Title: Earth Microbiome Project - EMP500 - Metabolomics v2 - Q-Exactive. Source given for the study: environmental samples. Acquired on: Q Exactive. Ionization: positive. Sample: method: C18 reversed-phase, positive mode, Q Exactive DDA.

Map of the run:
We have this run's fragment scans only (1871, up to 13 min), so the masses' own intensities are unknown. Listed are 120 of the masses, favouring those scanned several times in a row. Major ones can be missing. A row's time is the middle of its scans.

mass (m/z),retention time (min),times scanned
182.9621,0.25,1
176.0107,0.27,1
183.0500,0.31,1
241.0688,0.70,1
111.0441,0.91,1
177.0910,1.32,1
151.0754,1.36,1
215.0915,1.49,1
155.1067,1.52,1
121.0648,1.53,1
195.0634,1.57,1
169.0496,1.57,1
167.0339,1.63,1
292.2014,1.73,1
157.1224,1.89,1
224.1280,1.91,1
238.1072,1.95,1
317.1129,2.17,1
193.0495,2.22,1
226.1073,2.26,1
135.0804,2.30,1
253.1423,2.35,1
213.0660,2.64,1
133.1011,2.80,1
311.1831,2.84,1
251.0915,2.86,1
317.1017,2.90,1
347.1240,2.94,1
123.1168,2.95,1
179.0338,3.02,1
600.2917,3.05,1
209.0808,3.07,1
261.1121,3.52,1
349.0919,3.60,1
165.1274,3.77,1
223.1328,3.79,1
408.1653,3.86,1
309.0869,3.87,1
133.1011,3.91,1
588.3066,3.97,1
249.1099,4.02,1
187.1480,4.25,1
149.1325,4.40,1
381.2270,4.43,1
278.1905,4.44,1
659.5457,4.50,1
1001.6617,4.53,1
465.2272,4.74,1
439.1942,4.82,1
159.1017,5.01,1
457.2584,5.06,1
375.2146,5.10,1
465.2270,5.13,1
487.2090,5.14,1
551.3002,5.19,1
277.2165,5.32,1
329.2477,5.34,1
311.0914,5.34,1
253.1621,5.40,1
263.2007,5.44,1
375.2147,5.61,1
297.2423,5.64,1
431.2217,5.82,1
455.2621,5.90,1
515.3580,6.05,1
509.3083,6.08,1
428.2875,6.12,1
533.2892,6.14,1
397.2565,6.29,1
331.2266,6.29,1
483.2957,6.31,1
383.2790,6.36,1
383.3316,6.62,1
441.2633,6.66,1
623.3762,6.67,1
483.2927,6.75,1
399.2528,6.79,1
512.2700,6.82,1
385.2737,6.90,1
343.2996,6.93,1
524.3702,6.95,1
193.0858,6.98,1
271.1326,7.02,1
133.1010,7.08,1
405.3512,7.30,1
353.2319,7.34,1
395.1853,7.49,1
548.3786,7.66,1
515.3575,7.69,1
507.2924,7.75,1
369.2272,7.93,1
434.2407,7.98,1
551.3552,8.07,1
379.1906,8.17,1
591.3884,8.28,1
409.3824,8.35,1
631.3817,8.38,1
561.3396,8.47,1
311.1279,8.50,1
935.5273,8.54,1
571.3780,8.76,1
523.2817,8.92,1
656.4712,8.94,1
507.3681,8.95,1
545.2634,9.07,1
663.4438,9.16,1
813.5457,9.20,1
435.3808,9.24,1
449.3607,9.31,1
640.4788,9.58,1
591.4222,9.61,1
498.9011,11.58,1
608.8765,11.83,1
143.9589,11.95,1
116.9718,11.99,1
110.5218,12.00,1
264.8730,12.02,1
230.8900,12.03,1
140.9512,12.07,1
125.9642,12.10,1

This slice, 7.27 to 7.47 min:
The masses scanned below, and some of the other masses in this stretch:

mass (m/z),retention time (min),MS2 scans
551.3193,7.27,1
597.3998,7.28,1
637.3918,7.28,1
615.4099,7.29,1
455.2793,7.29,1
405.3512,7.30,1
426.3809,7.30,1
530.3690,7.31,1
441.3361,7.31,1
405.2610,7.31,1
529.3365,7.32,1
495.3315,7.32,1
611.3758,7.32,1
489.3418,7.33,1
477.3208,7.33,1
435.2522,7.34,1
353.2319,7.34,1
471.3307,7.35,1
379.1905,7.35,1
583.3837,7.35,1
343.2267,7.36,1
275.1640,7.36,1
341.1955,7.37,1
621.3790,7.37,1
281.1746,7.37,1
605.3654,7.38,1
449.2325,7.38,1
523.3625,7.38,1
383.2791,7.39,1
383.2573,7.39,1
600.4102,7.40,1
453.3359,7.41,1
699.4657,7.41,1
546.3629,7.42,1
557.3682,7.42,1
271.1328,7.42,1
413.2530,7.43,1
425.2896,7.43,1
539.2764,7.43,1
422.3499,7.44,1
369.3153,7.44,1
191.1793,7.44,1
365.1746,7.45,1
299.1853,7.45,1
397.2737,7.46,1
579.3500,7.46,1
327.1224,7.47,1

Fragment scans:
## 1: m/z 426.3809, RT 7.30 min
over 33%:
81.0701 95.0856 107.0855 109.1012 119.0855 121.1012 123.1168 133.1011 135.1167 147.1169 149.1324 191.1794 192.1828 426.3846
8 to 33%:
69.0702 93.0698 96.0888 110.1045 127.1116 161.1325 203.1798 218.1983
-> Small ions: 161.1325 C12H17+, 149.1324 C11H17+, 147.1169 C11H15+, 135.1167 C10H15+, 133.1011 C10H13+, 127.1116 C8H15O+, 123.1168 C9H15+, 119.0855 C9H11+, 109.1012 C8H13+, 107.0855 C8H11+, 95.0856 C7H11+, 93.0698 C7H9+, 81.0701 C6H9+, 69.0702 C5H9+. No confident formula. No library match.

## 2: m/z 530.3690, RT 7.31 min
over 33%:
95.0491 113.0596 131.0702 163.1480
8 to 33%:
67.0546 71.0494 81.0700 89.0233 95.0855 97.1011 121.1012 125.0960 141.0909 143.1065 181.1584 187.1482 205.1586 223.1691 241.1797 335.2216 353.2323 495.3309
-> C28H52NO8+; most likely C28H48O8 as [M+NH4]+. No structure assigned.
Annotated peaks:
495.3309 C28H47O7+
353.2323 C20H33O5+
241.1797 C14H25O3+
223.1691 C14H23O2+
205.1586 C14H21O+
187.1482 C14H19+
181.1584 C12H21O+
163.1480 C12H19+
143.1065 C8H15O2+
141.0909 C8H13O2+
131.0702 C6H11O3+
125.0960 C8H13O+
113.0596 C6H9O2+
97.1011 C7H13+
95.0855 C7H11+
95.0491 C6H7O+
89.0233 C3H5O3+
81.0700 C6H9+
71.0494 C4H7O+
67.0546 C5H7+

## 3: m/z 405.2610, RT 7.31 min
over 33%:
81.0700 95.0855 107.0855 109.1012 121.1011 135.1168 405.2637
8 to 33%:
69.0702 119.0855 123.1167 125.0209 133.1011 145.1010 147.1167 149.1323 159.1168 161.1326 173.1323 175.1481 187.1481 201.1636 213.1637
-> Small ions: 173.1323 C13H17+, 161.1326 C12H17+, 159.1168 C12H15+, 149.1323 C11H17+, 147.1167 C11H15+, 145.1010 C11H13+, 135.1168 C10H15+, 133.1011 C10H13+, 123.1167 C9H15+, 119.0855 C9H11+, 109.1012 C8H13+, 107.0855 C8H11+, 95.0855 C7H11+, 81.0700 C6H9+, 69.0702 C5H9+. Formula candidates: C22H38NaO5+, score 0.14; C28H37S+, score 0.11. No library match.

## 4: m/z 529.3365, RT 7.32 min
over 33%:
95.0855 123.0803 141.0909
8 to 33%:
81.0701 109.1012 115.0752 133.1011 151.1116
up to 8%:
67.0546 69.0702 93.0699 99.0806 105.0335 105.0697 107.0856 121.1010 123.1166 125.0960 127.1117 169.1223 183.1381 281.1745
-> Composition C28H49O9+; not identified further. Another ion of the same compound would help confirm this.
Annotated peaks:
151.1116 C10H15O+
141.0909 C8H13O2+
133.1011 C10H13+
127.1117 C8H15O+
123.1166 C9H15+
123.0803 C8H11O+
115.0752 C6H11O2+
109.1012 C8H13+
107.0856 C8H11+
99.0806 C6H11O+
95.0855 C7H11+
93.0699 C7H9+
81.0701 C6H9+
69.0702 C5H9+
67.0546 C5H7+

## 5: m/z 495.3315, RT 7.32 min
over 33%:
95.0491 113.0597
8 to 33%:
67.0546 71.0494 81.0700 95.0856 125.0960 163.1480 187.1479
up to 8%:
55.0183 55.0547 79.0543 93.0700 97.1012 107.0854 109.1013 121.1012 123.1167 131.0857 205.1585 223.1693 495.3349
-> Elutes with scan 2, and together they fit one molecule, C28H48O8, as [M+NH4]+ there and [M+H-H2O]+ here. So this ion is probably C28H47O7+.
Annotated peaks:
495.3349 C28H47O7+ (precursor)
223.1693 C14H23O2+
205.1585 C14H21O+
187.1479 C14H19+
163.1480 C12H19+
125.0960 C8H13O+
113.0597 C6H9O2+
109.1013 C8H13+
107.0854 C8H11+
95.0856 C7H11+
95.0491 C6H7O+
93.0700 C7H9+
81.0700 C6H9+
71.0494 C4H7O+
67.0546 C5H7+

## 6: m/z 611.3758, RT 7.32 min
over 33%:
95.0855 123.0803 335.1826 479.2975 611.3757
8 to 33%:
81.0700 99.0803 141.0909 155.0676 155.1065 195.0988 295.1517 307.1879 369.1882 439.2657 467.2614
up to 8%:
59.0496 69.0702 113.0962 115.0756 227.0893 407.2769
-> Small ions: 155.1065 C9H15O2+, 141.0909 C8H13O2+, 123.0803 C8H11O+, 115.0756 C6H11O2+, 113.0962 C7H13O+, 99.0803 C6H11O+, 95.0855 C7H11+, 81.0700 C6H9+, 69.0702 C5H9+, 59.0496 C3H7O+. Formula candidates: C31H56NaO10+, score 0.23. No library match.

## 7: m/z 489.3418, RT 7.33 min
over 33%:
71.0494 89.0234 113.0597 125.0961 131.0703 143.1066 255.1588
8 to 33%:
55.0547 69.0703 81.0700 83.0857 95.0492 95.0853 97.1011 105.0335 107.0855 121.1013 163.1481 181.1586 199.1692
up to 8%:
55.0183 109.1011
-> Ion formula probably C26H49O8+.
Annotated peaks:
255.1588 C14H23O4+
199.1692 C12H23O2+
181.1586 C12H21O+
163.1481 C12H19+
143.1066 C8H15O2+
131.0703 C6H11O3+
125.0961 C8H13O+
113.0597 C6H9O2+
109.1011 C8H13+
107.0855 C8H11+
105.0335 C7H5O+
97.1011 C7H13+
95.0853 C7H11+
95.0492 C6H7O+
89.0234 C3H5O3+
83.0857 C6H11+
81.0700 C6H9+
71.0494 C4H7O+
69.0703 C5H9+
55.0547 C4H7+
55.0183 C3H3O+

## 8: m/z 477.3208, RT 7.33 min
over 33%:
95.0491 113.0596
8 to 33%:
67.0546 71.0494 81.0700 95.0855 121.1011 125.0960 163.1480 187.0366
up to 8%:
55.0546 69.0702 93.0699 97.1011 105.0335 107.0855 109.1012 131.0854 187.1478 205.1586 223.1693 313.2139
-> Comes out with scan 2, and the two masses fit one molecule, C28H48O8, as [M+NH4]+ there and [M+H-2H2O]+ here. So this ion is probably C28H45O6+.
Annotated peaks:
205.1586 C14H21O+
187.1478 C14H19+
163.1480 C12H19+
125.0960 C8H13O+
113.0596 C6H9O2+
109.1012 C8H13+
107.0855 C8H11+
105.0335 C7H5O+
95.0855 C7H11+
95.0491 C6H7O+
93.0699 C7H9+
81.0700 C6H9+
71.0494 C4H7O+
67.0546 C5H7+

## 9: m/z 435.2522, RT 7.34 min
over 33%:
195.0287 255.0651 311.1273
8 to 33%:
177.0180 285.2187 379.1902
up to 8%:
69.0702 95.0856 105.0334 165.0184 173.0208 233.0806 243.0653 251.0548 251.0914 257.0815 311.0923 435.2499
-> C28H35O4+; most likely C28H34O4 as [M+H]+. No structure assigned. Likely class: Benzene and substituted derivatives.
Annotated peaks:
435.2499 C28H35O4+ (precursor)
379.1902 C24H27O4+
311.1273 C19H19O4+
255.0651 C15H11O4+
177.0180 C9H5O4+

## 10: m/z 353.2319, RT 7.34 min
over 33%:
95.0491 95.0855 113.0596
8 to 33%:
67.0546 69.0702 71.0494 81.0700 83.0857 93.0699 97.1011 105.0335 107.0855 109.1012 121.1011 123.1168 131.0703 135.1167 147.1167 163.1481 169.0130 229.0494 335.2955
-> Composition C20H33O5+; not identified further.
Annotated peaks:
169.0130 C7H5O5+
163.1481 C12H19+
147.1167 C11H15+
135.1167 C10H15+
131.0703 C6H11O3+
123.1168 C9H15+
113.0596 C6H9O2+
109.1012 C8H13+
107.0855 C8H11+
105.0335 C7H5O+
97.1011 C7H13+
95.0855 C7H11+
95.0491 C6H7O+
93.0699 C7H9+
83.0857 C6H11+
81.0700 C6H9+
71.0494 C4H7O+
69.0702 C5H9+
67.0546 C5H7+

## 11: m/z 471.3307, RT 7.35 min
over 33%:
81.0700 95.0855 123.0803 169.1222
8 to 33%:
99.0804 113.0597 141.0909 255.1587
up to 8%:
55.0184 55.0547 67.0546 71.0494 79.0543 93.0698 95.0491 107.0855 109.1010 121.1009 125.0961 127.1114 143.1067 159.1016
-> Ion formula probably C26H47O7+. Another ion of the same compound would help confirm this.
Annotated peaks:
255.1587 C14H23O4+
169.1222 C10H17O2+
159.1016 C8H15O3+
141.0909 C8H13O2+
125.0961 C8H13O+
123.0803 C8H11O+
113.0597 C6H9O2+
99.0804 C6H11O+
95.0855 C7H11+
95.0491 C6H7O+
81.0700 C6H9+
79.0543 C6H7+
71.0494 C4H7O+
67.0546 C5H7+

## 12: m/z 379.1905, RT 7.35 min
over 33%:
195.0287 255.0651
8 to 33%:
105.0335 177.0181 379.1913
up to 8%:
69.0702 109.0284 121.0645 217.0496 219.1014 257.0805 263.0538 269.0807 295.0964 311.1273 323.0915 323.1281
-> Ion formula probably C24H27O4+.
Annotated peaks:
379.1913 C24H27O4+ (precursor)
255.0651 C15H11O4+
219.1014 C13H15O3+
177.0181 C9H5O4+
105.0335 C7H5O+

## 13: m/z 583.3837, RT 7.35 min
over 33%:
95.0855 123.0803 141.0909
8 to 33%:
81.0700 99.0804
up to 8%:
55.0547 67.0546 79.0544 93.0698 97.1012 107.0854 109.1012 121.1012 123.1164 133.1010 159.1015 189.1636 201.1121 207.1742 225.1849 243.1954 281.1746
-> Composition C32H55O9+; not identified further.
Annotated peaks:
225.1849 C14H25O2+
207.1742 C14H23O+
189.1636 C14H21+
159.1015 C8H15O3+
141.0909 C8H13O2+
123.0803 C8H11O+
99.0804 C6H11O+
95.0855 C7H11+
81.0700 C6H9+

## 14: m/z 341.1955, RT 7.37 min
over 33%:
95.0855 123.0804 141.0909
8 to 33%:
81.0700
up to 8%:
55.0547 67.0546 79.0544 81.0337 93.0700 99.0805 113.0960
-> Composition C18H29O6+; not identified further.
Annotated peaks:
141.0909 C8H13O2+
123.0804 C8H11O+
95.0855 C7H11+
81.0700 C6H9+

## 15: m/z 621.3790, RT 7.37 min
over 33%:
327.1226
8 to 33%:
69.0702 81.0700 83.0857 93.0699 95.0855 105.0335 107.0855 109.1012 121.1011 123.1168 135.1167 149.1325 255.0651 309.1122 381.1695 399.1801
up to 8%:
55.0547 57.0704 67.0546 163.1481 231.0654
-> C38H53O7+; most likely C38H52O7 as [M+H]+. No structure assigned.
Annotated peaks:
399.1801 C23H27O6+
381.1695 C23H25O5+
327.1226 C19H19O5+
309.1122 C19H17O4+
255.0651 C15H11O4+
231.0654 C13H11O4+
163.1481 C12H19+
149.1325 C11H17+
135.1167 C10H15+
123.1168 C9H15+
109.1012 C8H13+
107.0855 C8H11+
105.0335 C7H5O+
95.0855 C7H11+
93.0699 C7H9+
83.0857 C6H11+
81.0700 C6H9+
69.0702 C5H9+
67.0546 C5H7+
57.0704 C4H9+
55.0547 C4H7+

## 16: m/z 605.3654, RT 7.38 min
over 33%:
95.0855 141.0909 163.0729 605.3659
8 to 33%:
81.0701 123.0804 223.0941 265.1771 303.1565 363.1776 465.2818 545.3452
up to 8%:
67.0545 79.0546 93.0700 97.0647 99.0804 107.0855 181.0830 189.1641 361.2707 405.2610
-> Ion formula probably C29H58KO10+. Another ion of the same compound would help confirm this.
Annotated peaks:
605.3659 C29H58KO10+ (precursor)
545.3452 C27H54KO8+
363.1776 C15H32KO7+
303.1565 C13H28KO5+
141.0909 C8H13O2+
123.0804 C8H11O+
107.0855 C8H11+
99.0804 C6H11O+
95.0855 C7H11+
81.0701 C6H9+
67.0545 C5H7+

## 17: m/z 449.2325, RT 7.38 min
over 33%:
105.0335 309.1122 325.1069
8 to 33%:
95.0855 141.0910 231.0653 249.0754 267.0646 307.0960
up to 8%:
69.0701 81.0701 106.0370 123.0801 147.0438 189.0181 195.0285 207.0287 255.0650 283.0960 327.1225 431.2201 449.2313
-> Composition C28H33O5+; not identified further. Likely class: Benzene and substituted derivatives.
Annotated peaks:
449.2313 C28H33O5+ (precursor)
327.1225 C19H19O5+
325.1069 C19H17O5+
309.1122 C19H17O4+
307.0960 C19H15O4+
283.0960 C17H15O4+
267.0646 C16H11O4+
255.0650 C15H11O4+
249.0754 C13H13O5+
231.0653 C13H11O4+
207.0287 C10H7O5+
195.0285 C9H7O5+
147.0438 C9H7O2+
141.0910 C8H13O2+
123.0801 C8H11O+
105.0335 C7H5O+
95.0855 C7H11+
81.0701 C6H9+
69.0701 C5H9+

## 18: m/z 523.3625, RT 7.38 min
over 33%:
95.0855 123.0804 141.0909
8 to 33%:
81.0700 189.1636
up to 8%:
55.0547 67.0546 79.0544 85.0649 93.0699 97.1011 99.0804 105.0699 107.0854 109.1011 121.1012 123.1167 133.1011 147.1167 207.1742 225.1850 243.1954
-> Ion formula probably C30H51O7+.
Annotated peaks:
225.1850 C14H25O2+
207.1742 C14H23O+
189.1636 C14H21+
141.0909 C8H13O2+
123.0804 C8H11O+
99.0804 C6H11O+
95.0855 C7H11+
81.0700 C6H9+
67.0546 C5H7+

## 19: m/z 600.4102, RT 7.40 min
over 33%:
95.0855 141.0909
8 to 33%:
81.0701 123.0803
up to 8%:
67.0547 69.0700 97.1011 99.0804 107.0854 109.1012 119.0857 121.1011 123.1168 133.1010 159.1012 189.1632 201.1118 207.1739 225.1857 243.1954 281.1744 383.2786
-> C32H58NO9+; most likely C32H54O9 as [M+NH4]+. No structure assigned.
Annotated peaks:
243.1954 C14H27O3+
225.1857 C14H25O2+
189.1632 C14H21+
159.1012 C8H15O3+
141.0909 C8H13O2+
123.0803 C8H11O+
99.0804 C6H11O+
95.0855 C7H11+
81.0701 C6H9+

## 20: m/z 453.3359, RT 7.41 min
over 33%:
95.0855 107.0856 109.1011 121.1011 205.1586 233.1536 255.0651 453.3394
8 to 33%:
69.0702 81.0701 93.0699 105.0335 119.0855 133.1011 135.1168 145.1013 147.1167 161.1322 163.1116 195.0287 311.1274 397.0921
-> Small ions: 163.1116 C11H15O+, 161.1322 C12H17+, 147.1167 C11H15+, 145.1013 C11H13+, 135.1168 C10H15+, 133.1011 C10H13+, 119.0855 C9H11+, 109.1011 C8H13+, 107.0856 C8H11+, 95.0855 C7H11+, 93.0699 C7H9+, 81.0701 C6H9+, 69.0702 C5H9+. No confident formula. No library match.

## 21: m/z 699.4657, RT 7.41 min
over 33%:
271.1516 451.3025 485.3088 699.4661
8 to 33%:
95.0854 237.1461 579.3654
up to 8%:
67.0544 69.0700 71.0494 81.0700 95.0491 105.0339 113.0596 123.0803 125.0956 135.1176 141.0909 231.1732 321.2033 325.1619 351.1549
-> Small ions: 123.0803 C8H11O+, 95.0854 C7H11+, 81.0700 C6H9+. No confident formula. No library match.

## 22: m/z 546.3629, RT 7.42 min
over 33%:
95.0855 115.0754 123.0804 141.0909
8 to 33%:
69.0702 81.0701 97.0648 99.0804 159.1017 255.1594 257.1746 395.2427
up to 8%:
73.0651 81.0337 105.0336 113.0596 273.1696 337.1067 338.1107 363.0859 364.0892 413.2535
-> Ion formula probably C28H52NO9+.
Annotated peaks:
273.1696 C14H25O5+
257.1746 C14H25O4+
255.1594 C14H23O4+
159.1017 C8H15O3+
141.0909 C8H13O2+
123.0804 C8H11O+
115.0754 C6H11O2+
99.0804 C6H11O+
97.0648 C6H9O+
95.0855 C7H11+
81.0701 C6H9+
69.0702 C5H9+

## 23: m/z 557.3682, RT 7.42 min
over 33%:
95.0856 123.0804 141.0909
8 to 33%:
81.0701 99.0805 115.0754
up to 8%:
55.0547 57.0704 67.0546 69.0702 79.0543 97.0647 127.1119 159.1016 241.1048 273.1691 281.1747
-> Formula candidates: C30H53O9+, score 0.89. If C30H53O9+: fragment formulas: 159.1016 C8H15O3+, 141.0909 C8H13O2+, 123.0804 C8H11O+, 115.0754 C6H11O2+, 99.0805 C6H11O+, 95.0856 C7H11+, 81.0701 C6H9+, 69.0702 C5H9+. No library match.

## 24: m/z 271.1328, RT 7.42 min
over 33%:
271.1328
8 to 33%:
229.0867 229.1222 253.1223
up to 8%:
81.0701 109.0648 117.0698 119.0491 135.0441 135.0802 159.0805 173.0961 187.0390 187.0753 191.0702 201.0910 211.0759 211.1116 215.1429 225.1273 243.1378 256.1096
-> Composition C17H19O3+; not identified further.
Annotated peaks:
271.1328 C17H19O3+ (precursor)
256.1096 C16H16O3+•
253.1223 C17H17O2+
243.1378 C16H19O2+
229.1222 C15H17O2+
229.0867 C14H13O3+
225.1273 C16H17O+
215.1429 C15H19O+
211.1116 C15H15O+
211.0759 C14H11O2+
201.0910 C13H13O2+
191.0702 C11H11O3+
187.0753 C12H11O2+
187.0390 C11H7O3+
173.0961 C12H13O+
159.0805 C11H11O+
135.0802 C9H11O+
135.0441 C8H7O2+
119.0491 C8H7O+
117.0698 C9H9+
109.0648 C7H9O+
81.0701 C6H9+

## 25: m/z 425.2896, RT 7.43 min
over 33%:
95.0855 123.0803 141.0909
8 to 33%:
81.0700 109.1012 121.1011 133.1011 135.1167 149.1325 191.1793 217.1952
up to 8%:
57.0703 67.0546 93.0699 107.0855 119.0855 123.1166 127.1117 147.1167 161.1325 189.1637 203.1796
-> Composition C24H41O6+; not identified further. Likely class: Prenol lipids.
Annotated peaks:
217.1952 C16H25+
203.1796 C15H23+
191.1793 C14H23+
189.1637 C14H21+
161.1325 C12H17+
149.1325 C11H17+
147.1167 C11H15+
141.0909 C8H13O2+
135.1167 C10H15+
133.1011 C10H13+
127.1117 C8H15O+
123.1166 C9H15+
123.0803 C8H11O+
119.0855 C9H11+
109.1012 C8H13+
107.0855 C8H11+
95.0855 C7H11+
93.0699 C7H9+
81.0700 C6H9+
67.0546 C5H7+
57.0703 C4H9+

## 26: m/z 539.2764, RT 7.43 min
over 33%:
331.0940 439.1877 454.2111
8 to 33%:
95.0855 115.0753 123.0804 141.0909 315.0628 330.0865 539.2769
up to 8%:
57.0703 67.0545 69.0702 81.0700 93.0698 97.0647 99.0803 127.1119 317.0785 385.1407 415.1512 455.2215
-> C33H40NaO5+; most likely C33H40O5 as [M+Na]+. No structure assigned. Another ion of the same compound would help confirm this.
Annotated peaks:
539.2769 C33H40NaO5+ (precursor)
454.2111 C28H31NaO4+•
439.1877 C27H28NaO4+
331.0940 C19H16NaO4+
315.0628 C18H12NaO4+
141.0909 C8H13O2+
123.0804 C8H11O+
115.0753 C6H11O2+
95.0855 C7H11+
81.0700 C6H9+

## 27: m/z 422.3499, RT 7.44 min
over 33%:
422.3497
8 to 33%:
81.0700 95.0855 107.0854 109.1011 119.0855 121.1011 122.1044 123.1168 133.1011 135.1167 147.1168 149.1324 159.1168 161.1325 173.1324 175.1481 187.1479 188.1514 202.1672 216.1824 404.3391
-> Losses from the precursor: H2O to 404.3391. Small ions: 173.1324 C13H17+, 161.1325 C12H17+, 159.1168 C12H15+, 149.1324 C11H17+, 147.1168 C11H15+, 135.1167 C10H15+, 133.1011 C10H13+, 123.1168 C9H15+, 119.0855 C9H11+, 109.1011 C8H13+, 107.0854 C8H11+, 95.0855 C7H11+, 81.0700 C6H9+. No confident formula. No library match.

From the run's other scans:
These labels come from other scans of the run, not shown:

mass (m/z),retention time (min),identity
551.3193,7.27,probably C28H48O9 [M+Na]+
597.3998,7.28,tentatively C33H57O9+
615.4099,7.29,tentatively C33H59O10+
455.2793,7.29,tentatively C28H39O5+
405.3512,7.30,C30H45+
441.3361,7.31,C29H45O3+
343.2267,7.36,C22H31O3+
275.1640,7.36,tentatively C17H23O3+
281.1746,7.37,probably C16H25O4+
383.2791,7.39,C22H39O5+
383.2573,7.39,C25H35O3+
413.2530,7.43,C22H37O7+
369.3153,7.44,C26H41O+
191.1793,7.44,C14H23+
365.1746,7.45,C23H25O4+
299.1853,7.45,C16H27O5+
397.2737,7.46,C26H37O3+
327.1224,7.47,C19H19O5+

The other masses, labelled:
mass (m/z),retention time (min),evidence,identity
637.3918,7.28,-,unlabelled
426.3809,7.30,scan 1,unlabelled
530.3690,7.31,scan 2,probably C28H48O8 [M+NH4]+
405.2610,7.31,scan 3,unlabelled
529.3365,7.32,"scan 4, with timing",probably [M+H]+ of the molecule that gives 551.3193 (C28H48O9)
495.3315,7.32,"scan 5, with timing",probably [M+H-H2O]+ of the molecule that gives 530.3690 (C28H48O8)
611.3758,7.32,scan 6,unlabelled
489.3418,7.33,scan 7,tentatively C26H49O8+
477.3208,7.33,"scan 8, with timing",probably [M+H-2H2O]+ of the molecule that gives 530.3690 (C28H48O8)
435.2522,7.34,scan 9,probably C28H34O4 [M+H]+
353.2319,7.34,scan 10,C20H33O5+
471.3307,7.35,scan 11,tentatively C26H47O7+
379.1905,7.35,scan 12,tentatively C24H27O4+
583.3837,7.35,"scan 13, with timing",probably [M+H]+ of the molecule that gives 600.4102 (C32H54O9)
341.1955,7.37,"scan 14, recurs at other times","C18H29O6+ (perhaps background, or a peak's tail)"
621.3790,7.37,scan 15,probably C38H52O7 [M+H]+
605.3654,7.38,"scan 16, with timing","tentatively C29H58KO10+, though it may just be [M+Na]+ of the molecule that gives 600.4102 (C32H54O9)"
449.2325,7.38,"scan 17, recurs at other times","C28H33O5+ (perhaps background, or a peak's tail)"
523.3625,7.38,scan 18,tentatively C30H51O7+
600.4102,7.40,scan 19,probably C32H54O9 [M+NH4]+
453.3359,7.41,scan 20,unlabelled
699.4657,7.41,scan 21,unlabelled
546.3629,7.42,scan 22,tentatively C28H52NO9+
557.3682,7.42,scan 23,unlabelled
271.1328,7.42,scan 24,C17H19O3+
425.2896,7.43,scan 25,C24H41O6+
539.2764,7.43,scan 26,probably C33H40O5 [M+Na]+
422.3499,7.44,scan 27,unlabelled
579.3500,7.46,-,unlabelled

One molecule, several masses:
- At 7.27 min, 2 masses probably come from one molecule, C28H48O9: 551.3193 [M+Na]+ and 529.3365 [M+H]+.
- At 7.31 min, 3 masses probably come from one molecule, C28H48O8: 530.3690 [M+NH4]+, 495.3315 [M+H-H2O]+ and 477.3208 [M+H-2H2O]+.
- At 7.40 min, 2 masses probably come from one molecule, C32H54O9: 600.4102 [M+NH4]+ and 583.3837 [M+H]+.